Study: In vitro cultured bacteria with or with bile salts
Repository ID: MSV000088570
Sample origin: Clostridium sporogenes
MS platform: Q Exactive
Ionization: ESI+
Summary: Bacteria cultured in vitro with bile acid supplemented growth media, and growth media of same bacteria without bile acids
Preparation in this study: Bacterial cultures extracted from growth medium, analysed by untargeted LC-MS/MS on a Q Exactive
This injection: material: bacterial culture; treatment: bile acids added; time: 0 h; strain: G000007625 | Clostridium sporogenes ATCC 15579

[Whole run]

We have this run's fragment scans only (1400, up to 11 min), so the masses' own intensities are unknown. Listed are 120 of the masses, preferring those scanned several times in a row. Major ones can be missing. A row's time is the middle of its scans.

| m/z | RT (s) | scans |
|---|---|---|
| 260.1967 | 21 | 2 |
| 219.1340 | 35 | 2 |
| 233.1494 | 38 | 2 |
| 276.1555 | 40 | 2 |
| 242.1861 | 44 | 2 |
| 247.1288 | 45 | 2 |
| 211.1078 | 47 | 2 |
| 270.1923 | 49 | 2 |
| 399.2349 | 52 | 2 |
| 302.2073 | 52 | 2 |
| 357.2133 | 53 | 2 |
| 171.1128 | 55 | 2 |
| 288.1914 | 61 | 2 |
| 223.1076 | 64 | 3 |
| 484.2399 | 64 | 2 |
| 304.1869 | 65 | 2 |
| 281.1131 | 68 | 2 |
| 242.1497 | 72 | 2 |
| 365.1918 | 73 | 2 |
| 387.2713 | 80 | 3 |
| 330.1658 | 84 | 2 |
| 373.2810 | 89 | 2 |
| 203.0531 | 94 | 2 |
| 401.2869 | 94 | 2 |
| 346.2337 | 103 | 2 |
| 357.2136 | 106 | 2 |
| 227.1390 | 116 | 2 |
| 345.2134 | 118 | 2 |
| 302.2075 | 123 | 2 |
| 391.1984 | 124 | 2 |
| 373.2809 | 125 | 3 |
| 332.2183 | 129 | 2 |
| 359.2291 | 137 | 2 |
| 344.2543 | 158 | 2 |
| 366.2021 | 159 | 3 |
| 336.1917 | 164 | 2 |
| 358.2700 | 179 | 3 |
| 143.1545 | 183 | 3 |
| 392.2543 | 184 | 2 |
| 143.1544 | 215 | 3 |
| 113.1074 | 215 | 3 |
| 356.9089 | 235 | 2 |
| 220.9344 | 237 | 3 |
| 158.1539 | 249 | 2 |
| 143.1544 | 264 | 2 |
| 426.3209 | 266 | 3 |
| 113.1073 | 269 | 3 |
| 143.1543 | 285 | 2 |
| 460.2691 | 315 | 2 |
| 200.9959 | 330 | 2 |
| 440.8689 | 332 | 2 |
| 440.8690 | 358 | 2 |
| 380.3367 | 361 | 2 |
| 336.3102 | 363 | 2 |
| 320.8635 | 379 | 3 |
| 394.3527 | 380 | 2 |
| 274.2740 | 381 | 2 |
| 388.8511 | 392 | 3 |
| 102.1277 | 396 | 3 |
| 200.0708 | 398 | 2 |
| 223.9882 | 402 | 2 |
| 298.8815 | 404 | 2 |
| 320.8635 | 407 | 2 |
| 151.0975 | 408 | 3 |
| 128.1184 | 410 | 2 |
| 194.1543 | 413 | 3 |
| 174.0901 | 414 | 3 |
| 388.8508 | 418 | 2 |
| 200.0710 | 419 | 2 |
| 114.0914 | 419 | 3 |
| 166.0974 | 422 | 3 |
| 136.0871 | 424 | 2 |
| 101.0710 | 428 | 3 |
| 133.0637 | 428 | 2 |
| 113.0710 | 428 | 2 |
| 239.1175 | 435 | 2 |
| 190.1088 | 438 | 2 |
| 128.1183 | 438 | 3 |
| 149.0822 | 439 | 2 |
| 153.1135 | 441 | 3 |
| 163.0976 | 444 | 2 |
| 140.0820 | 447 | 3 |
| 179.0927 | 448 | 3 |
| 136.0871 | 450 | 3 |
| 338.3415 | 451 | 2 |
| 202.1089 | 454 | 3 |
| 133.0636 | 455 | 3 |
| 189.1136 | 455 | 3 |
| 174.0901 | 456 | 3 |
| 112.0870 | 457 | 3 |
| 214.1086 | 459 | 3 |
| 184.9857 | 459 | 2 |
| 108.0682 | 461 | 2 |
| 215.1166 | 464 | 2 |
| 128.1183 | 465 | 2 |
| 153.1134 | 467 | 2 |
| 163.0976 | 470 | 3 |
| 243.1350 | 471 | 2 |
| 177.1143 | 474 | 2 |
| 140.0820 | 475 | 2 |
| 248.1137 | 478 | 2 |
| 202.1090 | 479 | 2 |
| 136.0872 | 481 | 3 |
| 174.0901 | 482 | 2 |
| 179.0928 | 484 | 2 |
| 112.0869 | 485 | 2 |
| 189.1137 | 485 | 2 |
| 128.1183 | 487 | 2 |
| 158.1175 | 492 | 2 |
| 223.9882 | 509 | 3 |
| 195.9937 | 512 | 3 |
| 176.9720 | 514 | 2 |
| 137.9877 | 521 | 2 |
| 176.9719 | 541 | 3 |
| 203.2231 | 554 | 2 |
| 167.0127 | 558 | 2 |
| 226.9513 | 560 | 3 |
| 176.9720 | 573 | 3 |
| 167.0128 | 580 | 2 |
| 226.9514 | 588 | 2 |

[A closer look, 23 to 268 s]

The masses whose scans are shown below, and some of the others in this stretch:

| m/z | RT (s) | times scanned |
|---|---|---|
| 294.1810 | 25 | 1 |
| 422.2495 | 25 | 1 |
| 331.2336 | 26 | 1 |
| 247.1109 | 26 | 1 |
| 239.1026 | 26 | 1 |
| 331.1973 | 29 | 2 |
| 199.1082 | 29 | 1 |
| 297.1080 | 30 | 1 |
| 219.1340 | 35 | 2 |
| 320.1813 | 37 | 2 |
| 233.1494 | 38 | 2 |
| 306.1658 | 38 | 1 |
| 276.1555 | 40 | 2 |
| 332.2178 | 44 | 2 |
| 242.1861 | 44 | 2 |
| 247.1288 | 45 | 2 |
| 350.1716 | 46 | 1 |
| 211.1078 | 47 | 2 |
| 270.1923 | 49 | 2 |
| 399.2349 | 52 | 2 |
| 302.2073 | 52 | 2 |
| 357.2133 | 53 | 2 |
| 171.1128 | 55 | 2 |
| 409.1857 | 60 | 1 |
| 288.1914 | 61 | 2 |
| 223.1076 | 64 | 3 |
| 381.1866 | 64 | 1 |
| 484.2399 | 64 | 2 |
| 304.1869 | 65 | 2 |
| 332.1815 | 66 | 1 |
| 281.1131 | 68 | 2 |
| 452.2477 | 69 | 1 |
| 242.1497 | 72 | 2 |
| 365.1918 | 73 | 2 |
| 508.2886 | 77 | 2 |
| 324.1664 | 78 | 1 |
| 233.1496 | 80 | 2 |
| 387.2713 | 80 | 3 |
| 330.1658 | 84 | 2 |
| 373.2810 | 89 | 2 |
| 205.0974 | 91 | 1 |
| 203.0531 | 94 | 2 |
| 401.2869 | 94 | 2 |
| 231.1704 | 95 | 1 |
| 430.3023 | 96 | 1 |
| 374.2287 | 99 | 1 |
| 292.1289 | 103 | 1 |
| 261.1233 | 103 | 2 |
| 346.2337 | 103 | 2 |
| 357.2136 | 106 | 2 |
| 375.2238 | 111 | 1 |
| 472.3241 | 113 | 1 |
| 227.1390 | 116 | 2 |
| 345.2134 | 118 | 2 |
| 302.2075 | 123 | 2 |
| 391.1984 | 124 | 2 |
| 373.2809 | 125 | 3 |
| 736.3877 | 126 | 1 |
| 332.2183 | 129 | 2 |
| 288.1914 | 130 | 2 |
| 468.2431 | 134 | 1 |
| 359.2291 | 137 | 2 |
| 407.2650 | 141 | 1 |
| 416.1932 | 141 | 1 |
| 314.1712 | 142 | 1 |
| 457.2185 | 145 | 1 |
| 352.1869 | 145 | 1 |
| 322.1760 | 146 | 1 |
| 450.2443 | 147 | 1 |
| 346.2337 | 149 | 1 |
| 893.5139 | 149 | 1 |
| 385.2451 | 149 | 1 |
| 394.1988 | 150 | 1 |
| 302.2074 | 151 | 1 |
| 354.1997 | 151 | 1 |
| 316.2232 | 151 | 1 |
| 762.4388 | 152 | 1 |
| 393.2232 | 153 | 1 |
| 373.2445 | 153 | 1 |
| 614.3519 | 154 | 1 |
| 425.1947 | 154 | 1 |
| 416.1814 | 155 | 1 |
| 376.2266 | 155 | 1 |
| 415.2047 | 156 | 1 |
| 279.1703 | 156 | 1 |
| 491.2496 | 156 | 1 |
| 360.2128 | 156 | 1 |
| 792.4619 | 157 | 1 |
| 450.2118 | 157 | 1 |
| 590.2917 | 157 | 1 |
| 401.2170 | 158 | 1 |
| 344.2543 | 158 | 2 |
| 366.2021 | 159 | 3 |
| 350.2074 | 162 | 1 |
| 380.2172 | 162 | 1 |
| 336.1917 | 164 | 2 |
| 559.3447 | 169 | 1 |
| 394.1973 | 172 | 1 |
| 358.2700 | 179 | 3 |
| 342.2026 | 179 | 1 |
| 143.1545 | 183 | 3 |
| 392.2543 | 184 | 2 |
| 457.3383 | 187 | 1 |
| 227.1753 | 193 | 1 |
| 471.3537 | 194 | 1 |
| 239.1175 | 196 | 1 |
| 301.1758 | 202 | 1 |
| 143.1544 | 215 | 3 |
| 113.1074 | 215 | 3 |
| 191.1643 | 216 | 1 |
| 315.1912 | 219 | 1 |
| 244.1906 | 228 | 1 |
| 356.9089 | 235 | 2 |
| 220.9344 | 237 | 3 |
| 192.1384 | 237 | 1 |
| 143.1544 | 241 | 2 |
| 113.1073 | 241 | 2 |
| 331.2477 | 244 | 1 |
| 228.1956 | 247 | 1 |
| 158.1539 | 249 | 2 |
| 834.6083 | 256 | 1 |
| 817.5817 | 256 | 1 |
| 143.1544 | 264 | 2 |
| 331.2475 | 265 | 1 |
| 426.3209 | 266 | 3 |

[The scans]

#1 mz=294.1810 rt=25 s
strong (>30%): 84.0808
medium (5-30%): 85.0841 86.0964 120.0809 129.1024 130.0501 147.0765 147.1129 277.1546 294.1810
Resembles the [M+H]+ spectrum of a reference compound (NCCCCC(NC(=O)Cc1ccccc1)C(=O)O, m/z 265.1547); the precursor differs by +CH3N. (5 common, 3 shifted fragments) Ion C15H24N3O3+, neutral C15H23N3O3. The scaffold is a hypothesis.
Peak formulas, by exact mass:
- m/z 84.0808 C5H10N+
- m/z 120.0809 C8H10N+
- m/z 129.1024 C6H13N2O+
- m/z 147.1129 C6H15N2O2+
- m/z 277.1546 C15H21N2O3+ (NH3 lost)
- m/z 294.1810 precursor

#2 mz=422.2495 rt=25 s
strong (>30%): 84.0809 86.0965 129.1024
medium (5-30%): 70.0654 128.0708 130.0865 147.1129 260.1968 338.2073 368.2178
Likely formula C18H35N3O8 ([M+H]+, ion C18H36N3O8+). Class: Carboxylic acids and derivatives.
Peak formulas, by exact mass:
- m/z 70.0654 C4H8N+
- m/z 84.0809 C5H10N+
- m/z 86.0965 C5H12N+
- m/z 128.0708 C6H10NO2+
- m/z 129.1024 C6H13N2O+
- m/z 130.0865 C6H12NO2+
- m/z 147.1129 C6H15N2O2+
- m/z 260.1968 C12H26N3O3+
- m/z 338.2073 C17H28N3O4+
- m/z 368.2178 C18H30N3O5+ (3 H2O lost)

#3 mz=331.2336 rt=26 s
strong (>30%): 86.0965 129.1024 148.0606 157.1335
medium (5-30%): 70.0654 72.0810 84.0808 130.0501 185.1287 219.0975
Likely formula C15H30N4O4 ([M+H]+, ion C15H31N4O4+). Class: Polypeptides.
Peak formulas, by exact mass:
- m/z 70.0654 C4H8N+
- m/z 72.0810 C4H10N+
- m/z 84.0808 C5H10N+
- m/z 86.0965 C5H12N+
- m/z 129.1024 C6H13N2O+
- m/z 130.0501 C5H8NO3+
- m/z 148.0606 C5H10NO4+
- m/z 157.1335 C8H17N2O+
- m/z 185.1287 C9H17N2O2+

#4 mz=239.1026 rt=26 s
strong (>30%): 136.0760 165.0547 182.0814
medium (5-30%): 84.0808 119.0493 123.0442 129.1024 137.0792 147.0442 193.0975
Gly-Tyr, C11H14N2O4, [M+H]+, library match (level 2). SMILES NCC(=O)NC(Cc1ccc(O)cc1)C(=O)O. Compound class: Carboxylic acids and derivatives.
Peak formulas, by exact mass:
- m/z 84.0808 C5H10N+
- m/z 119.0493 C8H7O+
- m/z 123.0442 C7H7O2+
- m/z 136.0760 C8H10NO+ tyrosine immonium
- m/z 147.0442 C9H7O2+ (C2H8N2O2 lost)
- m/z 165.0547 C9H9O3+ from *C(Cc1ccc(O)cc1)C(=O)O
- m/z 182.0814 C9H12NO3+ from *NC(Cc1ccc(O)cc1)C(=O)O
- m/z 193.0975 C10H13N2O2+ (CH2O2 lost)

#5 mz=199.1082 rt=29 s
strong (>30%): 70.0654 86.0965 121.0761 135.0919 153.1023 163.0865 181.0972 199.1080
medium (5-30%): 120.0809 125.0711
Likely formula C9H14N2O3 ([M+H]+, ion C9H15N2O3+). Class: Diazines.
Chance of each structure for C9H14N2O3 [M+H]+:
- 2-Methyl-3-(2',3',4'-trihydroxybutyl)pyrazine, Cc1nccnc1CC(O)C(O)CO 0.26
- 4-(6-methylpyrazin-2-yl)butane-1,2,3-triol, Cc1cncc(CC(O)C(O)CO)n1 0.22
- not listed 0.52
Peak formulas, by exact mass:
- m/z 70.0654 C4H8N+
- m/z 86.0965 C5H12N+
- m/z 120.0809 C8H10N+ (CH5NO3 lost)
- m/z 121.0761 C7H9N2+ (C2H6O3 lost)
- m/z 125.0711 C6H9N2O+ (C3H6O2 lost)
- m/z 135.0919 C8H11N2+ (CH2O2 + H2O lost)
- m/z 153.1023 C8H13N2O+ (CH2O2 lost)
- m/z 163.0865 C9H11N2O+ (2 H2O lost)
- m/z 181.0972 C9H13N2O2+ (H2O lost)
- m/z 199.1080 precursor

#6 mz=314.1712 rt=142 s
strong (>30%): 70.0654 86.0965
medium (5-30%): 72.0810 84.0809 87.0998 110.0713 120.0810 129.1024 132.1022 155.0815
Likely formula C14H23N3O5 ([M+H]+, ion C14H24N3O5+).
Chance of each structure for C14H23N3O5 [M+H]+:
- CCC(C)C(NC(=O)C(C)NC(=O)C1CCC(=O)N1)C(=O)O (in silico) 0.08
- CC(C)CC(NC(=O)C(C)NC(=O)C1CCC(=O)N1)C(=O)O (in silico) 0.03
- not listed 0.89
Peak formulas, by exact mass:
- m/z 70.0654 C4H8N+
- m/z 72.0810 C4H10N+
- m/z 84.0809 C5H10N+
- m/z 86.0965 C5H12N+
- m/z 110.0713 C5H8N3+
- m/z 120.0810 C8H10N+
- m/z 129.1024 C6H13N2O+
- m/z 132.1022 C6H14NO2+
- m/z 155.0815 C7H11N2O2+

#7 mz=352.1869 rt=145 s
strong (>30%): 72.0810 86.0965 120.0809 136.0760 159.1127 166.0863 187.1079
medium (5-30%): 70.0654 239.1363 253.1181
[M+H]+ of C17H25N3O5; a weak lead is Val-Ser-Phe, CC(C)C(N)C(=O)NC(CO)C(=O)NC(Cc1ccccc1)C(=O)O or something close to it. Class: Polypeptides.
Peak formulas, by exact mass:
- m/z 70.0654 C4H8N+
- m/z 72.0810 C4H10N+
- m/z 86.0965 C5H12N+
- m/z 120.0809 C8H10N+
- m/z 136.0760 C8H10NO+
- m/z 159.1127 C7H15N2O2+
- m/z 166.0863 C9H12NO2+
- m/z 187.1079 C8H15N2O3+
- m/z 253.1181 C12H17N2O4+ (C5H9NO lost)

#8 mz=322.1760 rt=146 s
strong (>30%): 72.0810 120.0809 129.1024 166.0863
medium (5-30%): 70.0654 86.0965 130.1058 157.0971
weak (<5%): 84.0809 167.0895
[M+H]+ of C16H23N3O4; a weak lead is Val-Gly-Phe, CC(C)C(N)C(=O)NCC(=O)NC(Cc1ccccc1)C(=O)O or something close to it. Class: Polypeptides.
Peak formulas, by exact mass:
- m/z 70.0654 C4H8N+
- m/z 72.0810 C4H10N+
- m/z 84.0809 C5H10N+
- m/z 86.0965 C5H12N+
- m/z 120.0809 C8H10N+
- m/z 129.1024 C6H13N2O+
- m/z 157.0971 C7H13N2O2+
- m/z 166.0863 C9H12NO2+

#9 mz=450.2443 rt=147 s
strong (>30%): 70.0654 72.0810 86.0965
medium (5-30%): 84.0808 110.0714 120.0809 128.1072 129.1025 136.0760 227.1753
By mass alone: 136.0760 C8H10NO+, 129.1025 C6H13N2O+, 128.1072 C7H14NO+, 120.0809 C8H10N+, 110.0714 C5H8N3+, 86.0965 C5H12N+, 84.0808 C5H10N+, 72.0810 C4H10N+, 70.0654 C4H8N+. Often a marker: 120.0809 (phenylalanine immonium), 86.0965 (leucine or isoleucine immonium), 84.0808 (lysine or pipecolate immonium); isomers are possible. Formula candidates: C19H36N3O9+ 0.27. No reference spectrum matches.

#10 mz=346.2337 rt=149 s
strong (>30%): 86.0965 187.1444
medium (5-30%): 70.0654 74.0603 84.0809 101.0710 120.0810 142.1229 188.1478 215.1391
Likely formula C16H31N3O5 ([M+H]+, ion C16H32N3O5+). Class: Polypeptides.
Chance of each structure for C16H31N3O5 [M+H]+:
- Thr-Ile-Ile, CCC(C)C(NC(=O)C(NC(=O)C(N)C(C)O)C(C)CC)C(=O)O 0.13
- Thr-Ile-Leu, CCC(C)C(NC(=O)C(N)C(C)O)C(=O)NC(CC(C)C)C(=O)O 0.07
- Thr-Leu-Ile, CCC(C)C(NC(=O)C(CC(C)C)NC(=O)C(N)C(C)O)C(=O)O 0.05
- not listed 0.75
Peak formulas, by exact mass:
- m/z 70.0654 C4H8N+
- m/z 74.0603 C3H8NO+
- m/z 84.0809 C5H10N+
- m/z 86.0965 C5H12N+
- m/z 101.0710 C4H9N2O+
- m/z 120.0810 C8H10N+
- m/z 142.1229 C8H16NO+
- m/z 187.1444 C9H19N2O2+
- m/z 215.1391 C10H19N2O3+

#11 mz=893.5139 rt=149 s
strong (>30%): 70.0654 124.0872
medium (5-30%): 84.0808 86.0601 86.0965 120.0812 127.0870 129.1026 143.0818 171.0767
By mass alone: 171.0767 C7H11N2O3+, 143.0818 C6H11N2O2+, 129.1026 C6H13N2O+, 127.0870 C6H11N2O+, 124.0872 C6H10N3+, 120.0812 C8H10N+, 86.0965 C5H12N+, 86.0601 C4H8NO+, 84.0808 C5H10N+, 70.0654 C4H8N+. Often a marker: 86.0965 (leucine or isoleucine immonium), 70.0654 (proline immonium); isomers are possible. Formula: undetermined. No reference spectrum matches.

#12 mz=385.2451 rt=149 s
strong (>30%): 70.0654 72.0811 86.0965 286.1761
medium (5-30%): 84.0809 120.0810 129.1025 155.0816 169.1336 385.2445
Likely formula C18H32N4O5 ([M+H]+, ion C18H33N4O5+). Class: Polypeptides.
Peak formulas, by exact mass:
- m/z 70.0654 C4H8N+
- m/z 72.0811 C4H10N+
- m/z 84.0809 C5H10N+
- m/z 86.0965 C5H12N+
- m/z 120.0810 C8H10N+
- m/z 129.1025 C6H13N2O+
- m/z 155.0816 C7H11N2O2+
- m/z 169.1336 C9H17N2O+
- m/z 286.1761 C13H24N3O4+ (C5H9NO lost)
- m/z 385.2445 precursor

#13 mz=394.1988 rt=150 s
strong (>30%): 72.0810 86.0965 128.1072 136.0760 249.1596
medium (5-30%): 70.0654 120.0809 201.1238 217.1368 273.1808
[M+H]+ of C19H27N3O6; a weak lead is Glu-Val-Phe, CC(C)C(NC(=O)C(N)CCC(=O)O)C(=O)NC(Cc1ccccc1)C(=O)O or something close to it.
Peak formulas, by exact mass:
- m/z 70.0654 C4H8N+
- m/z 72.0810 C4H10N+
- m/z 86.0965 C5H12N+
- m/z 120.0809 C8H10N+
- m/z 128.1072 C7H14NO+
- m/z 136.0760 C8H10NO+
- m/z 201.1238 C9H17N2O3+
- m/z 249.1596 C14H21N2O2+
- m/z 273.1808 C13H25N2O4+

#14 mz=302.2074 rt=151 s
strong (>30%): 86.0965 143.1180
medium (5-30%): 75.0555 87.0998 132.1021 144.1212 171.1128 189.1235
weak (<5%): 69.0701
Likely formula C14H27N3O4 ([M+H]+, ion C14H28N3O4+).
Chance of each structure for C14H27N3O4 [M+H]+:
- Gly-Ile-Ile, CCC(C)C(NC(=O)C(NC(=O)CN)C(C)CC)C(=O)O 0.17
- Gly-Leu-Ile, CCC(C)C(NC(=O)C(CC(C)C)NC(=O)CN)C(=O)O 0.05
- Gly-Ile-Leu, CCC(C)C(NC(=O)CN)C(=O)NC(CC(C)C)C(=O)O 0.04
- not listed 0.74
Peak formulas, by exact mass:
- m/z 75.0555 C2H7N2O+
- m/z 86.0965 C5H12N+
- m/z 132.1021 C6H14NO2+
- m/z 143.1180 C7H15N2O+
- m/z 171.1128 C8H15N2O2+
- m/z 189.1235 C8H17N2O3+

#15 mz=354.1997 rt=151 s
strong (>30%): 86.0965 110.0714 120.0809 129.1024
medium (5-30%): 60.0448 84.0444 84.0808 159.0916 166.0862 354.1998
Likely formula C15H29N3O5 ([M+Na]+, ion C15H29N3NaO5+).
Peak formulas, by exact mass:
- m/z 60.0448 C2H6NO+
- m/z 84.0444 C4H6NO+
- m/z 84.0808 C5H10N+
- m/z 86.0965 C5H12N+
- m/z 110.0714 C5H8N3+
- m/z 120.0809 C8H10N+
- m/z 129.1024 C6H13N2O+
- m/z 159.0916 C10H11N2+
- m/z 166.0862 C9H12NO2+
- m/z 354.1998 precursor

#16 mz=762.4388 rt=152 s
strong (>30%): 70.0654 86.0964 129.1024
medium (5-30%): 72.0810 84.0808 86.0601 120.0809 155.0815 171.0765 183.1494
Best ion formula, uncertain: C37H60N7O10+.
Peak formulas, by exact mass:
- m/z 70.0654 C4H8N+
- m/z 72.0810 C4H10N+
- m/z 84.0808 C5H10N+
- m/z 86.0601 C4H8NO+
- m/z 86.0964 C5H12N+
- m/z 120.0809 C8H10N+
- m/z 129.1024 C6H13N2O+
- m/z 155.0815 C7H11N2O2+
- m/z 171.0765 C7H11N2O3+
- m/z 183.1494 C10H19N2O+

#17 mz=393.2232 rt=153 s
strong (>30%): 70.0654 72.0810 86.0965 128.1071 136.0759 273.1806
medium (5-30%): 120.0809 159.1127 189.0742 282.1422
Likely formula C17H32N2O8 ([M+H]+, ion C17H33N2O8+). This scan alone may not settle the call.
Peak formulas, by exact mass:
- m/z 70.0654 C4H8N+
- m/z 72.0810 C4H10N+
- m/z 86.0965 C5H12N+
- m/z 120.0809 C8H10N+
- m/z 128.1071 C7H14NO+
- m/z 136.0759 C8H10NO+
- m/z 159.1127 C7H15N2O2+
- m/z 273.1806 C13H25N2O4+

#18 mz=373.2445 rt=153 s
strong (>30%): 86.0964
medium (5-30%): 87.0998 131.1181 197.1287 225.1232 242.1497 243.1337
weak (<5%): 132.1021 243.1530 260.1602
[M+H]+ of C17H32N4O5; a weak lead is Gln-Leu-Ile, CCC(C)C(NC(=O)C(CC(C)C)NC(=O)C(N)CCC(N)=O)C(=O)O or something close to it.
Peak formulas, by exact mass:
- m/z 86.0964 C5H12N+
- m/z 131.1181 C6H15N2O+
- m/z 132.1021 C6H14NO2+
- m/z 197.1287 C10H17N2O2+
- m/z 225.1232 C11H17N2O3+
- m/z 242.1497 C11H20N3O3+
- m/z 243.1337 C11H19N2O4+

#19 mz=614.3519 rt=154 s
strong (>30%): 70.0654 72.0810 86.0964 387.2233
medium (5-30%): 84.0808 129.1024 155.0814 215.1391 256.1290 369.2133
Likely formula C27H47N7O9 ([M+H]+, ion C27H48N7O9+).
Peak formulas, by exact mass:
- m/z 70.0654 C4H8N+
- m/z 72.0810 C4H10N+
- m/z 84.0808 C5H10N+
- m/z 86.0964 C5H12N+
- m/z 129.1024 C6H13N2O+
- m/z 155.0814 C7H11N2O2+
- m/z 215.1391 C10H19N2O3+
- m/z 256.1290 C11H18N3O4+
- m/z 387.2233 C17H31N4O6+

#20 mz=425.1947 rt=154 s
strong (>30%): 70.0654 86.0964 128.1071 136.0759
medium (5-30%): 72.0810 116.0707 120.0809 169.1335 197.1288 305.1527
Likely formula C17H32N2O8S ([M+H]+, ion C17H33N2O8S+).
Peak formulas, by exact mass:
- m/z 70.0654 C4H8N+
- m/z 72.0810 C4H10N+
- m/z 86.0964 C5H12N+
- m/z 116.0707 C5H10NO2+
- m/z 120.0809 C8H10N+
- m/z 128.1071 C7H14NO+
- m/z 136.0759 C8H10NO+
- m/z 169.1335 C9H17N2O+
- m/z 197.1288 C10H17N2O2+
- m/z 305.1527 C13H25N2O4S+

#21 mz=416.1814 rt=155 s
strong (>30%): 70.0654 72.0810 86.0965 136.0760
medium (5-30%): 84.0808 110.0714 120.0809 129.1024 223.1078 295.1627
Comes out with scan 13, and the two masses fit one molecule, C19H27N3O6, as [M+H]+ there and [M+Na]+ here. From this scan alone: [M+H]+ of C21H25N3O6; a weak lead is Tyr-Ser-Phe, NC(Cc1ccc(O)cc1)C(=O)NC(CO)C(=O)NC(Cc1ccccc1)C(=O)O or something close to it.
Chance of each structure for C21H25N3O6 [M+H]+:
- Tyr-Ser-Phe, NC(Cc1ccc(O)cc1)C(=O)NC(CO)C(=O)NC(Cc1ccccc1)C(=O)O 0.23
- Ser-Tyr-Phe, NC(CO)C(=O)NC(Cc1ccc(O)cc1)C(=O)NC(Cc1ccccc1)C(=O)O 0.05
- not listed 0.72
Peak formulas, by exact mass:
- m/z 70.0654 C4H8N+
- m/z 72.0810 C4H10N+
- m/z 84.0808 C5H10N+
- m/z 86.0965 C5H12N+
- m/z 110.0714 C5H8N3+
- m/z 120.0809 C8H10N+
- m/z 129.1024 C6H13N2O+
- m/z 136.0760 C8H10NO+
- m/z 223.1078 C11H15N2O3+

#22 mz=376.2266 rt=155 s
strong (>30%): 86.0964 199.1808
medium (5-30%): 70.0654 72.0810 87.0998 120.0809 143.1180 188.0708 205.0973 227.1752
[M+H]+ of C17H33N3O4S; a weak lead is Leu-Ile-Met, CCC(C)C(NC(=O)C(N)CC(C)C)C(=O)NC(CCSC)C(=O)O or something close to it.
Peak formulas, by exact mass:
- m/z 70.0654 C4H8N+
- m/z 72.0810 C4H10N+
- m/z 86.0964 C5H12N+
- m/z 120.0809 C8H10N+
- m/z 143.1180 C7H15N2O+
- m/z 188.0708 C11H10NO2+
- m/z 199.1808 C11H23N2O+
- m/z 205.0973 C11H13N2O2+
- m/z 227.1752 C12H23N2O2+

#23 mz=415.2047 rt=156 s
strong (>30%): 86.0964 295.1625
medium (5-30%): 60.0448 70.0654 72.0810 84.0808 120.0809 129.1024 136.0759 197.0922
Comes out with scan 17, and the two masses fit one molecule, C17H32N2O8, as [M+H]+ there and [M+Na]+ here. So this ion is probably C17H32N2NaO8+.
Peak formulas, by exact mass:
- m/z 60.0448 C2H6NO+
- m/z 70.0654 C4H8N+
- m/z 72.0810 C4H10N+
- m/z 84.0808 C5H10N+
- m/z 86.0964 C5H12N+
- m/z 120.0809 C8H10N+
- m/z 129.1024 C6H13N2O+
- m/z 136.0759 C8H10NO+
- m/z 197.0922 C9H13N2O3+
- m/z 295.1625 C13H24N2NaO4+

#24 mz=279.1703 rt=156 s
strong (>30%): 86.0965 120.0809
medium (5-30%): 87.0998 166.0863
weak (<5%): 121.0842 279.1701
[M+H]+ of C15H22N2O3; a weak lead is H-Leu-Phe-OH, CC(C)CC(N)C(=O)NC(Cc1ccccc1)C(=O)O or something close to it. Class: Carboxylic acids and derivatives.
Peak formulas, by exact mass:
- m/z 86.0965 C5H12N+
- m/z 120.0809 C8H10N+
- m/z 166.0863 C9H12NO2+
- m/z 279.1701 precursor

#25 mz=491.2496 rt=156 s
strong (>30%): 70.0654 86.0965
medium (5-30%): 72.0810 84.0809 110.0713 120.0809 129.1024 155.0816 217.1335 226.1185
Best ion formula, uncertain: C24H35N4O7+.
Peak formulas, by exact mass:
- m/z 70.0654 C4H8N+
- m/z 72.0810 C4H10N+
- m/z 84.0809 C5H10N+
- m/z 86.0965 C5H12N+
- m/z 110.0713 C5H8N3+
- m/z 120.0809 C8H10N+
- m/z 129.1024 C6H13N2O+
- m/z 155.0816 C7H11N2O2+
- m/z 217.1335 C13H17N2O+
- m/z 226.1185 C10H16N3O3+

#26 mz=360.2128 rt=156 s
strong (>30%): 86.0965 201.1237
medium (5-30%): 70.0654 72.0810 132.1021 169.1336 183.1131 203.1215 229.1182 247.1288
[M+H]+ of C16H29N3O6; a weak lead is Leu-Asp-Ile, CCC(C)C(NC(=O)C(CC(=O)O)NC(=O)C(N)CC(C)C)C(=O)O or something close to it.
Peak formulas, by exact mass:
- m/z 70.0654 C4H8N+
- m/z 72.0810 C4H10N+
- m/z 86.0965 C5H12N+
- m/z 132.1021 C6H14NO2+
- m/z 169.1336 C9H17N2O+
- m/z 183.1131 C9H15N2O2+
- m/z 201.1237 C9H17N2O3+
- m/z 229.1182 C10H17N2O4+
- m/z 247.1288 C10H19N2O5+

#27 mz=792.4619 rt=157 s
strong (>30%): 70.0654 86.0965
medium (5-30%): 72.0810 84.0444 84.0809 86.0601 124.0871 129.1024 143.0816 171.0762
Likely formula C37H58N8O10 ([M+NH4]+, ion C37H62N9O10+).
Peak formulas, by exact mass:
- m/z 70.0654 C4H8N+
- m/z 72.0810 C4H10N+
- m/z 84.0444 C4H6NO+
- m/z 84.0809 C5H10N+
- m/z 86.0601 C4H8NO+
- m/z 86.0965 C5H12N+
- m/z 124.0871 C6H10N3+
- m/z 129.1024 C6H13N2O+
- m/z 143.0816 C6H11N2O2+
- m/z 171.0762 C7H11N2O3+

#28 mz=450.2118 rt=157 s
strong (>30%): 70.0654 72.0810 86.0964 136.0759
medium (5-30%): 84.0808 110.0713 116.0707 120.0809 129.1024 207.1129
By mass alone: 136.0759 C8H10NO+, 129.1024 C6H13N2O+, 120.0809 C8H10N+, 116.0707 C5H10NO2+, 110.0713 C5H8N3+, 86.0964 C5H12N+, 84.0808 C5H10N+, 72.0810 C4H10N+, 70.0654 C4H8N+. Often a marker: 136.0759 (tyrosine immonium), 120.0809 (phenylalanine immonium), 110.0713 (histidine immonium); isomers are possible. Formula: undetermined. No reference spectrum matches.

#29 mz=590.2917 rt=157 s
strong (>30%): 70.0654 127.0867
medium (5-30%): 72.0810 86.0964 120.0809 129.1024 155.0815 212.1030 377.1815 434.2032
Best ion formula, uncertain: C27H40N7O8+.
Peak formulas, by exact mass:
- m/z 70.0654 C4H8N+
- m/z 72.0810 C4H10N+
- m/z 86.0964 C5H12N+
- m/z 120.0809 C8H10N+
- m/z 127.0867 C6H11N2O+
- m/z 129.1024 C6H13N2O+
- m/z 155.0815 C7H11N2O2+
- m/z 212.1030 C9H14N3O3+
- m/z 377.1815 C18H25N4O5+
- m/z 434.2032 C20H28N5O6+

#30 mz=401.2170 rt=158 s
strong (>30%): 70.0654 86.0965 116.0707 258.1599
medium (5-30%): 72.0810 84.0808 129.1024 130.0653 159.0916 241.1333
[M+H]+ of C21H28N4O4; probably CC(C)C(NC(=O)C(N)Cc1c[nH]c2ccccc12)C(=O)N1CCCC1C(=O)O or a near isomer. Class: Carboxylic acids and derivatives.
Peak formulas, by exact mass:
- m/z 70.0654 C4H8N+
- m/z 72.0810 C4H10N+
- m/z 84.0808 C5H10N+
- m/z 86.0965 C5H12N+
- m/z 116.0707 C5H10NO2+
- m/z 129.1024 C6H13N2O+
- m/z 130.0653 C9H8N+
- m/z 159.0916 C10H11N2+
- m/z 241.1333 C15H17N2O+
- m/z 258.1599 C15H20N3O+

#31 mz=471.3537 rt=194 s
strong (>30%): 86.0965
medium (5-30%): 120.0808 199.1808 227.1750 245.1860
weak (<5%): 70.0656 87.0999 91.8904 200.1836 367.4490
Likely formula C24H46N4O5 ([M+H]+, ion C24H47N4O5+).
Peak formulas, by exact mass:
- m/z 70.0656 C4H8N+
- m/z 86.0965 C5H12N+
- m/z 120.0808 C8H10N+
- m/z 199.1808 C11H23N2O+
- m/z 227.1750 C12H23N2O2+
- m/z 245.1860 C12H25N2O3+

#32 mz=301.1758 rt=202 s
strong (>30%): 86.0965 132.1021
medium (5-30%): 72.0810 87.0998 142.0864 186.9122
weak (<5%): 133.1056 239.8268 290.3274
Likely formula C14H24N2O5 ([M+H]+, ion C14H25N2O5+). Class: Carboxylic acids and derivatives.
Chance of each structure for C14H24N2O5 [M+H]+:
- CC(=O)C(=O)NC(C(=O)NC(CC(C)C)C(=O)O)C(C)C (in silico) 0.08
- CC(C)CC(NC(=O)C(CC(C)C)NC(=O)C=O)C(=O)O 0.04
- not listed 0.88
Peak formulas, by exact mass:
- m/z 72.0810 C4H10N+
- m/z 86.0965 C5H12N+
- m/z 132.1021 C6H14NO2+
- m/z 142.0864 C7H12NO2+

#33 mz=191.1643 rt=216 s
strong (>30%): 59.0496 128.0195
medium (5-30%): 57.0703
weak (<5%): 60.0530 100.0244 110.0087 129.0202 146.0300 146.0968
Likely formula C10H22O3 ([M+H]+, ion C10H23O3+). Class: Organooxygen compounds.
Chance of each structure for C10H22O3 [M+H]+:
- 1-(1-butoxypropan-2-yloxy)propan-2-ol, CCCCOCC(C)OCC(C)O 0.27
- 2-(2-butoxypropoxy)propan-1-ol, CCCCOC(C)COC(C)CO 0.05
- 3-(3-butoxypropoxy)propan-1-ol, CCCCOCCCOCCCO (in silico) 0.03
- 1-(2-butoxypropoxy)propan-2-ol, CCCCOC(C)COCC(C)O 0.03
- not listed 0.62
Peak formulas, by exact mass:
- m/z 57.0703 C4H9+
- m/z 59.0496 C3H7O+

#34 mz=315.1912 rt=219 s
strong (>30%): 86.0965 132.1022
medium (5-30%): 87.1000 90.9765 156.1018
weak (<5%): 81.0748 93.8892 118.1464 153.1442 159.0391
Likely formula C15H26N2O5 ([M+H]+, ion C15H27N2O5+). Class: Carboxylic acids and derivatives.
Peak formulas, by exact mass:
- m/z 86.0965 C5H12N+
- m/z 132.1022 C6H14NO2+
- m/z 156.1018 C8H14NO2+

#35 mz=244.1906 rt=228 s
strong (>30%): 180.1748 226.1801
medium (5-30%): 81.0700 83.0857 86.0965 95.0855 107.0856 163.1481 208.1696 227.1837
Likely formula C13H25NO3 ([M+H]+, ion C13H26NO3+). Class: Fatty Acyls.
Chance of each structure for C13H25NO3 [M+H]+:
- 13-amino-13-oxotridecanoic acid, NC(=O)CCCCCCCCCCCC(=O)O (in silico) 0.21
- not listed 0.79
Peak formulas, by exact mass:
- m/z 81.0700 C6H9+
- m/z 83.0857 C6H11+
- m/z 86.0965 C5H12N+
- m/z 95.0855 C7H11+
- m/z 107.0856 C8H11+
- m/z 163.1481 C12H19+
- m/z 180.1748 C12H22N+ (CH2O2 + H2O lost)
- m/z 208.1696 C13H22NO+ (2 H2O lost)
- m/z 226.1801 C13H24NO2+ (H2O lost)

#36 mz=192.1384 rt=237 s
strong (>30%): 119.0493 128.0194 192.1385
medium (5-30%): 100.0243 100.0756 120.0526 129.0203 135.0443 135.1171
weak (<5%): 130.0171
Composition C12H18NO+; not identified further. Class: Benzene and substituted derivatives.
Peak formulas, by exact mass:
- m/z 100.0756 C5H10NO+ (C7H8 lost)
- m/z 119.0493 C8H7O+ (C4H11N lost)
- m/z 135.1171 C10H15+ (C2H3NO lost)
- m/z 192.1385 precursor

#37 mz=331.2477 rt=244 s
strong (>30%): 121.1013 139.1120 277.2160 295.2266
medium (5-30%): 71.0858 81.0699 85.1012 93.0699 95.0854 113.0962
Likely formula C18H34O5 ([M+H]+, ion C18H35O5+).
Peak formulas, by exact mass:
- m/z 71.0858 C5H11+
- m/z 81.0699 C6H9+
- m/z 85.1012 C6H13+
- m/z 93.0699 C7H9+
- m/z 95.0854 C7H11+
- m/z 113.0962 C7H13O+
- m/z 121.1013 C9H13+
- m/z 139.1120 C9H15O+
- m/z 277.2160 C18H29O2+ (3 H2O lost)
- m/z 295.2266 C18H31O3+ (2 H2O lost)

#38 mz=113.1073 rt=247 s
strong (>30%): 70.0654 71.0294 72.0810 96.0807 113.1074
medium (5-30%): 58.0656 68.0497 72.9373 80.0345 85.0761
Composition C6H13N2+; not identified further.
Peak formulas, by exact mass:
- m/z 58.0656 C3H8N+ (C3H5N lost)
- m/z 68.0497 C4H6N+ (C2H7N lost)
- m/z 70.0654 C4H8N+ (C2H5N lost)
- m/z 72.0810 C4H10N+ (C2H3N lost)
- m/z 85.0761 C4H9N2+ (C2H4 lost)
- m/z 96.0807 C6H10N+ (NH3 lost)
- m/z 113.1074 precursor

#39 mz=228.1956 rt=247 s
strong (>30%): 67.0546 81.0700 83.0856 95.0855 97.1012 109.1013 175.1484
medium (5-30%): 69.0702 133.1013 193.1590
Composition C13H26NO2+; not identified further. Class: Fatty Acyls.
Peak formulas, by exact mass:
- m/z 67.0546 C5H7+
- m/z 69.0702 C5H9+
- m/z 81.0700 C6H9+
- m/z 83.0856 C6H11+
- m/z 95.0855 C7H11+
- m/z 97.1012 C7H13+
- m/z 109.1013 C8H13+
- m/z 133.1013 C10H13+
- m/z 175.1484 C13H19+ (2 H2O + NH3 lost)
- m/z 193.1590 C13H21O+ (H2O + NH3 lost)

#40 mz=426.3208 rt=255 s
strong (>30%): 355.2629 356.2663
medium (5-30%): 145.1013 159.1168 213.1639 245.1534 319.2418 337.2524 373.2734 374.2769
C24H40O5, seen as [M+NH4]+. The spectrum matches cholic acid, CC(CCC(=O)O)C1CCC2C3C(O)CC4CC(O)CCC4(C)C3CC(O)C12C (MSI level 2). Stereochemistry is not determined. Class: Lipids and lipid-like molecules / Steroids and steroid derivatives.
Peak formulas, by exact mass:
- m/z 145.1013 C11H13+
- m/z 159.1168 C12H15+
- m/z 213.1639 C16H21+
- m/z 337.2524 C24H33O+
- m/z 355.2629 C24H35O2+
- m/z 373.2734 C24H37O3+ (2 H2O + NH3 lost)

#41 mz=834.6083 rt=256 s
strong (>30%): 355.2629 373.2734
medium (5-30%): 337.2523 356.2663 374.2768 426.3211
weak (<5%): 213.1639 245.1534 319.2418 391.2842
Composition C48H84NO10+; not identified further.
Peak formulas, by exact mass:
- m/z 213.1639 C16H21+
- m/z 245.1534 C16H21O2+
- m/z 319.2418 C24H31+
- m/z 337.2523 C24H33O+
- m/z 355.2629 C24H35O2+
- m/z 373.2734 C24H37O3+
- m/z 426.3211 C24H44NO5+

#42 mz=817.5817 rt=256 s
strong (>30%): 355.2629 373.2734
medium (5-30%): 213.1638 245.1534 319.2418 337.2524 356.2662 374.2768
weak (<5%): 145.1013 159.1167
Composition C48H81O10+; not identified further. Class: Steroids and steroid derivatives.
Peak formulas, by exact mass:
- m/z 159.1167 C12H15+
- m/z 213.1638 C16H21+
- m/z 245.1534 C16H21O2+
- m/z 319.2418 C24H31+
- m/z 337.2524 C24H33O+
- m/z 355.2629 C24H35O2+
- m/z 373.2734 C24H37O3+

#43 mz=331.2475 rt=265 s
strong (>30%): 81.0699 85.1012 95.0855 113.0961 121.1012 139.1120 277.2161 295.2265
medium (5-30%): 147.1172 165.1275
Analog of FA 18:1;O2; mass difference +15.9949, +O. 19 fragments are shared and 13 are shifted. Likely C18H34O5, observed as [M+H]+. The scaffold is a hypothesis.
Peak formulas, by exact mass:
- m/z 81.0699 C6H9+
- m/z 85.1012 C6H13+
- m/z 95.0855 C7H11+
- m/z 113.0961 C7H13O+
- m/z 121.1012 C9H13+
- m/z 139.1120 C9H15O+
- m/z 147.1172 C11H15+
- m/z 165.1275 C11H17O+
- m/z 277.2161 C18H29O2+ (3 H2O lost)
- m/z 295.2265 C18H31O3+ (2 H2O lost)

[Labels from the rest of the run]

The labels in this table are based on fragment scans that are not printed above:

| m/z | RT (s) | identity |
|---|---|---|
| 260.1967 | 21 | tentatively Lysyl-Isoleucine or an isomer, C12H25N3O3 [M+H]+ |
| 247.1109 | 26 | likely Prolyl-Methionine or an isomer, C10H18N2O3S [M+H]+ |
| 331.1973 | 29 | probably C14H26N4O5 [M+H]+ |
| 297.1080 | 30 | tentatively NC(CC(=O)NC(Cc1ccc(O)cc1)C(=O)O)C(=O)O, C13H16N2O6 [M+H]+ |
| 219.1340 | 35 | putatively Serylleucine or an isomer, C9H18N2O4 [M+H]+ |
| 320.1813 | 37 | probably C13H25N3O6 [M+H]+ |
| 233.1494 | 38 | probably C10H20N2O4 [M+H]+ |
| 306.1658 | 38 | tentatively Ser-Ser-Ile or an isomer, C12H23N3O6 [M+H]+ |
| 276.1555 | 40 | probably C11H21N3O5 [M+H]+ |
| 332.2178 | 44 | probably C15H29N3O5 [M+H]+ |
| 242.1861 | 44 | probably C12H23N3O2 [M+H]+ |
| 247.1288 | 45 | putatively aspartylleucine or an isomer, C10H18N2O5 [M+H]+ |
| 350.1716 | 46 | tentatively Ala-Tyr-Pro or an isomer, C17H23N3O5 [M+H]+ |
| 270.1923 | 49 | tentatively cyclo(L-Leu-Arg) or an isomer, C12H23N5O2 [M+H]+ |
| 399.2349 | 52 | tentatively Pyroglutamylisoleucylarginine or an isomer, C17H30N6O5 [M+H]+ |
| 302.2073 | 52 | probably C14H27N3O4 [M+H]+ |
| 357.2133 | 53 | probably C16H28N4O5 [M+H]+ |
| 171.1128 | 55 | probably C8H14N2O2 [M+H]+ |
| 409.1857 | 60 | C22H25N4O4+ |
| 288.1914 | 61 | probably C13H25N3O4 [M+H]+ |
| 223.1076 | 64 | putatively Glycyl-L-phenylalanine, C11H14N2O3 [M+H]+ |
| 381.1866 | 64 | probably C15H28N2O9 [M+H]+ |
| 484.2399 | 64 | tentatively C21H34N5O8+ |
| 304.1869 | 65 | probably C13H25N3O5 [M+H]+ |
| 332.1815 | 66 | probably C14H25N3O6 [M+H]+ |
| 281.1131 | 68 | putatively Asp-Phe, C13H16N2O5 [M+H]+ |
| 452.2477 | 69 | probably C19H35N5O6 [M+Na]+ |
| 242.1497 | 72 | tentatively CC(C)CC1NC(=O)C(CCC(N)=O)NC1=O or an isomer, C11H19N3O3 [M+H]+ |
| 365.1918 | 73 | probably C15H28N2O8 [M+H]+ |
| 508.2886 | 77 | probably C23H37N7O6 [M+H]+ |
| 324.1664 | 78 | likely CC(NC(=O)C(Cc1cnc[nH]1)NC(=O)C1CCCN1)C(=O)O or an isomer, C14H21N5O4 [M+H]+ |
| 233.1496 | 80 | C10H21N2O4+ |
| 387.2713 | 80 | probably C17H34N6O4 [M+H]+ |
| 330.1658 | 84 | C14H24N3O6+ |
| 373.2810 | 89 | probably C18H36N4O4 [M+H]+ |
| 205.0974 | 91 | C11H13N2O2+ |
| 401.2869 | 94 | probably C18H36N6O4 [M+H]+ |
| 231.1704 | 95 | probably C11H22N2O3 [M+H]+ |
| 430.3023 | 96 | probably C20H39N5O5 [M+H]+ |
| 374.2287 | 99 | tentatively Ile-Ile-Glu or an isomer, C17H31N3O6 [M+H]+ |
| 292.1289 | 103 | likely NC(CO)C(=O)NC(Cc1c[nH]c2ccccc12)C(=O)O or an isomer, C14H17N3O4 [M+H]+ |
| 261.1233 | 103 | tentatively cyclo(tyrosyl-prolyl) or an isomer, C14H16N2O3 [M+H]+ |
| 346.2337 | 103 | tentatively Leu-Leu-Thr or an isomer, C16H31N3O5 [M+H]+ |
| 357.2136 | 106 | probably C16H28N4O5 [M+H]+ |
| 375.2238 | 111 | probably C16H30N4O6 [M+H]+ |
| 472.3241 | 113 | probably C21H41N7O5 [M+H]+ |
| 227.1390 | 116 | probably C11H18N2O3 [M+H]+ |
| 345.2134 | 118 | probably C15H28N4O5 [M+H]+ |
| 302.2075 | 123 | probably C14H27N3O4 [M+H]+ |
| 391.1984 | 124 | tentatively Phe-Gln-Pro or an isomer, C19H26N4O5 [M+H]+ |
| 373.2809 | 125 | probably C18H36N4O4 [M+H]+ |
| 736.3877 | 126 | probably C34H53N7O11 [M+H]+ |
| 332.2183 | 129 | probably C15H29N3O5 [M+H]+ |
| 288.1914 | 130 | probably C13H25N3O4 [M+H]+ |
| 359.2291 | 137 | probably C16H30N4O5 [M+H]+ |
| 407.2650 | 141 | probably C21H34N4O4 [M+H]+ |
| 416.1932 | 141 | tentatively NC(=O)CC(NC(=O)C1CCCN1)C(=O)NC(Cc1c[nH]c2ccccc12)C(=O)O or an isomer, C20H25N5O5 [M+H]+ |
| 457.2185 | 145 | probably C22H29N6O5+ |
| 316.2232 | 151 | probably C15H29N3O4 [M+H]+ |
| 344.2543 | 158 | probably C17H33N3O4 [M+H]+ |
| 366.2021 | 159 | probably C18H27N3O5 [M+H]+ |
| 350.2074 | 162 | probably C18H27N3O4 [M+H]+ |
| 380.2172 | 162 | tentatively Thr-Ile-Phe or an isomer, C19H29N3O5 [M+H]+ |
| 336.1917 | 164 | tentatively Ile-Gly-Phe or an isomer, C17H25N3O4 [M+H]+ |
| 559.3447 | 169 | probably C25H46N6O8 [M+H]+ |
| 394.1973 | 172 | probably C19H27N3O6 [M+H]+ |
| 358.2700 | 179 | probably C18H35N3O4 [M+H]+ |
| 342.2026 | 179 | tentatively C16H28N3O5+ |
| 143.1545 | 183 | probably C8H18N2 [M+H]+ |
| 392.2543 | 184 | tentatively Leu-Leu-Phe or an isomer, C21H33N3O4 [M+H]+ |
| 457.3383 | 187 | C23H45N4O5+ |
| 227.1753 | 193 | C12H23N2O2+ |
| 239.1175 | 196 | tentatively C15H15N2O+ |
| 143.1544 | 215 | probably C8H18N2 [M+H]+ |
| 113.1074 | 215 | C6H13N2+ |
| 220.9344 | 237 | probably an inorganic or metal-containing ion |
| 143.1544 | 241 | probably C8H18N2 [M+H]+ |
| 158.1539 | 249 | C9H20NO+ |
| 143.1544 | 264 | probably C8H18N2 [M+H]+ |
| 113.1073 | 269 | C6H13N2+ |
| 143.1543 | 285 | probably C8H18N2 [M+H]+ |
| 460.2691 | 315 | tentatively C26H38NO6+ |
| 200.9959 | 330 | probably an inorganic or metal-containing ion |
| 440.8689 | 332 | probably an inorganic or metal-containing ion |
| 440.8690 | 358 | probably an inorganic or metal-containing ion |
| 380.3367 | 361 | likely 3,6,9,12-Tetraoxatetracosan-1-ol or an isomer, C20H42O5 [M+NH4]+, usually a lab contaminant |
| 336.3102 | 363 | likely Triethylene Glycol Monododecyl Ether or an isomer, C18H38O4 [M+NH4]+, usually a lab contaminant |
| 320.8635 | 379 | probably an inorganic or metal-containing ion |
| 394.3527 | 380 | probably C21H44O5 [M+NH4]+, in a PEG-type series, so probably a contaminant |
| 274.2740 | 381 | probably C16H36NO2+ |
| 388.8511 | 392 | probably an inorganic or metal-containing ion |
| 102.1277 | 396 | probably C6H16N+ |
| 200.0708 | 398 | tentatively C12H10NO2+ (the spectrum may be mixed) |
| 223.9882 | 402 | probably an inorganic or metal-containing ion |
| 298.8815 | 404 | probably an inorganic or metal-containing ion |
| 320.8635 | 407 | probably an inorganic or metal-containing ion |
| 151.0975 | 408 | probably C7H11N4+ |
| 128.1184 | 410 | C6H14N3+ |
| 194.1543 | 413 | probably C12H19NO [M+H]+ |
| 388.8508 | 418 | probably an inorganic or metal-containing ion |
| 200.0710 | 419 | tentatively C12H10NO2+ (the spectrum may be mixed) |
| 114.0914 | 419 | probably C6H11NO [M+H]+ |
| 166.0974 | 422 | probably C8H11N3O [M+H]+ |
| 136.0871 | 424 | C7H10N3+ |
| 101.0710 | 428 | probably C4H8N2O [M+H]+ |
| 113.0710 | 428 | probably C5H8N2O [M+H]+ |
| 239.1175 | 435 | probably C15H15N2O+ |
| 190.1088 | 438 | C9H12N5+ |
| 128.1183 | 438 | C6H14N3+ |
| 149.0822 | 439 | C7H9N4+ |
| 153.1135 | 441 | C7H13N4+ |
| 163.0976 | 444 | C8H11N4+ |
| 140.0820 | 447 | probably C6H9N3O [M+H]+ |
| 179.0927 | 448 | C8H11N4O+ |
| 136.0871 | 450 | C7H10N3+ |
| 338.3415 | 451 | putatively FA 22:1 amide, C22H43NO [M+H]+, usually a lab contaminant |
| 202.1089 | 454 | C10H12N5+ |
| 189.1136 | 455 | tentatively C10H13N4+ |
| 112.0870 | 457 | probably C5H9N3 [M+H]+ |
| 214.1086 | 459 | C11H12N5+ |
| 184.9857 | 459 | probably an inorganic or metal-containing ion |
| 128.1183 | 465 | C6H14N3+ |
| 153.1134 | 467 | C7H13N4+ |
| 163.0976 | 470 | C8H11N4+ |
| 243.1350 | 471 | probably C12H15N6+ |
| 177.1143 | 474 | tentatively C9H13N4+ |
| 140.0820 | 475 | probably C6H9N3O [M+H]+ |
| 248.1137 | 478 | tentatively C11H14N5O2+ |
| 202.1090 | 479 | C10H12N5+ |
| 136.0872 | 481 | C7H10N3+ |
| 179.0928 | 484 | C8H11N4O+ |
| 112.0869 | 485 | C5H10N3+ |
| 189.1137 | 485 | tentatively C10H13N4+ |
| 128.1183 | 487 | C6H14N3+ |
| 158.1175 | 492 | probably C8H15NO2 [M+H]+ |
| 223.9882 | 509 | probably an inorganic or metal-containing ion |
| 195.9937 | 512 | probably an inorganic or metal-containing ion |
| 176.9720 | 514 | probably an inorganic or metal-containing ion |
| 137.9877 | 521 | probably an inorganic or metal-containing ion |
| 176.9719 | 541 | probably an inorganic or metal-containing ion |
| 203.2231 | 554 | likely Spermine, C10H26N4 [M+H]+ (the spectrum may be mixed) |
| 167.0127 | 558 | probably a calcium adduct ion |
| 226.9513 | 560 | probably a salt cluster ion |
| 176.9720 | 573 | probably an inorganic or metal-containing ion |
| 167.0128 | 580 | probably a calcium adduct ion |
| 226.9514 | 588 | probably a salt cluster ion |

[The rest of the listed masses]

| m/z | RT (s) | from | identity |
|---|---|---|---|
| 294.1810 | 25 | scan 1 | probably C15H23N3O3 [M+H]+ |
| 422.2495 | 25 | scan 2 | probably C18H35N3O8 [M+H]+ |
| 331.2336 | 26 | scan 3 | probably C15H30N4O4 [M+H]+ |
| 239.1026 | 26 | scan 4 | putatively Gly-Tyr, C11H14N2O4 [M+H]+ |
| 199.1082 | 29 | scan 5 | probably C9H14N2O3 [M+H]+ |
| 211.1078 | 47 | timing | probably [M+H-2H2O]+ of the molecule that gives 247.1288 (putatively aspartylleucine or an isomer) |
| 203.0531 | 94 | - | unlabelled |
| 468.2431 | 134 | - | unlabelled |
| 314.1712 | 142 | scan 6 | probably C14H23N3O5 [M+H]+ |
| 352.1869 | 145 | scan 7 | tentatively Val-Ser-Phe or an isomer, C17H25N3O5 [M+H]+ |
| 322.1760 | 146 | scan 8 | tentatively Val-Gly-Phe or an isomer, C16H23N3O4 [M+H]+ |
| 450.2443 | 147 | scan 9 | unlabelled |
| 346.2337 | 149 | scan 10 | probably C16H31N3O5 [M+H]+ |
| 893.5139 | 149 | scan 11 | unlabelled |
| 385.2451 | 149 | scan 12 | probably C18H32N4O5 [M+H]+ |
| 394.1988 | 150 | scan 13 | tentatively Glu-Val-Phe or an isomer, C19H27N3O6 [M+H]+ |
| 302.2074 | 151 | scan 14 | probably C14H27N3O4 [M+H]+ |
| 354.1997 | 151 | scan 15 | probably C15H29N3O5 [M+Na]+ |
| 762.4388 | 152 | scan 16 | tentatively C37H60N7O10+ |
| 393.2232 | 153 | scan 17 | probably C17H32N2O8 [M+H]+ |
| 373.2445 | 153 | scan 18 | tentatively Gln-Leu-Ile or an isomer, C17H32N4O5 [M+H]+ |
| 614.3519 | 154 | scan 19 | probably C27H47N7O9 [M+H]+ |
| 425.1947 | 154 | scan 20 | probably C17H32N2O8S [M+H]+ |
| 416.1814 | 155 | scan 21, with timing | tentatively Tyr-Ser-Phe or an isomer, C21H25N3O6 [M+H]+, though it may just be [M+Na]+ of the molecule that gives 394.1988 (tentatively Glu-Val-Phe or an isomer) |
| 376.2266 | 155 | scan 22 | tentatively Leu-Ile-Met or an isomer, C17H33N3O4S [M+H]+ |
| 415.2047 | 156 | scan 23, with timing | probably [M+Na]+ of the molecule that gives 393.2232 (C17H32N2O8) |
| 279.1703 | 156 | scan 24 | tentatively H-Leu-Phe-OH or an isomer, C15H22N2O3 [M+H]+ |
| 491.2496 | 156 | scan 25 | tentatively C24H35N4O7+ |
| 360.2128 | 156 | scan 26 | tentatively Leu-Asp-Ile or an isomer, C16H29N3O6 [M+H]+ |
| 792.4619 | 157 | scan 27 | probably C37H58N8O10 [M+NH4]+ |
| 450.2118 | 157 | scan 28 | unlabelled |
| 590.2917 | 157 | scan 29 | tentatively C27H40N7O8+ |
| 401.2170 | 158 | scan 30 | likely CC(C)C(NC(=O)C(N)Cc1c[nH]c2ccccc12)C(=O)N1CCCC1C(=O)O or an isomer, C21H28N4O4 [M+H]+ |
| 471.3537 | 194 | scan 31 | probably C24H46N4O5 [M+H]+ |
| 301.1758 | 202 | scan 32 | probably C14H24N2O5 [M+H]+ |
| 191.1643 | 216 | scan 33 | probably C10H22O3 [M+H]+ |
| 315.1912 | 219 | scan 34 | probably C15H26N2O5 [M+H]+ |
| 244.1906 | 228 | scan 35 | probably C13H25NO3 [M+H]+ |
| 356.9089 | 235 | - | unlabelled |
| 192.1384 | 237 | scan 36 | C12H18NO+ |
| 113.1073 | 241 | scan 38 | C6H13N2+ |
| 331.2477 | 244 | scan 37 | probably C18H34O5 [M+H]+ |
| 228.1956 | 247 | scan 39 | C13H26NO2+ |
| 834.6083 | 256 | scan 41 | C48H84NO10+ |
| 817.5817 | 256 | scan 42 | C48H81O10+ |
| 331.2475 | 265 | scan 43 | probably C18H34O5 [M+H]+ |
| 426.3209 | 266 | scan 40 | putatively cholic acid, C24H40O5 [M+NH4]+ |
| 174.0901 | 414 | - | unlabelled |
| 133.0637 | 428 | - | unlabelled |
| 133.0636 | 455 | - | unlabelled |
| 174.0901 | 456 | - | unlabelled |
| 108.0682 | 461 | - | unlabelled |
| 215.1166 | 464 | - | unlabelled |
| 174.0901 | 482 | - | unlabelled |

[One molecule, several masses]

- At 45 s, 2 masses probably come from one molecule, putatively aspartylleucine or an isomer (C10H18N2O5): 247.1288 [M+H]+ and 211.1078 [M+H-2H2O]+.
- At 153 s, 2 masses probably come from one molecule, C17H32N2O8: 393.2232 [M+H]+ and 415.2047 [M+Na]+.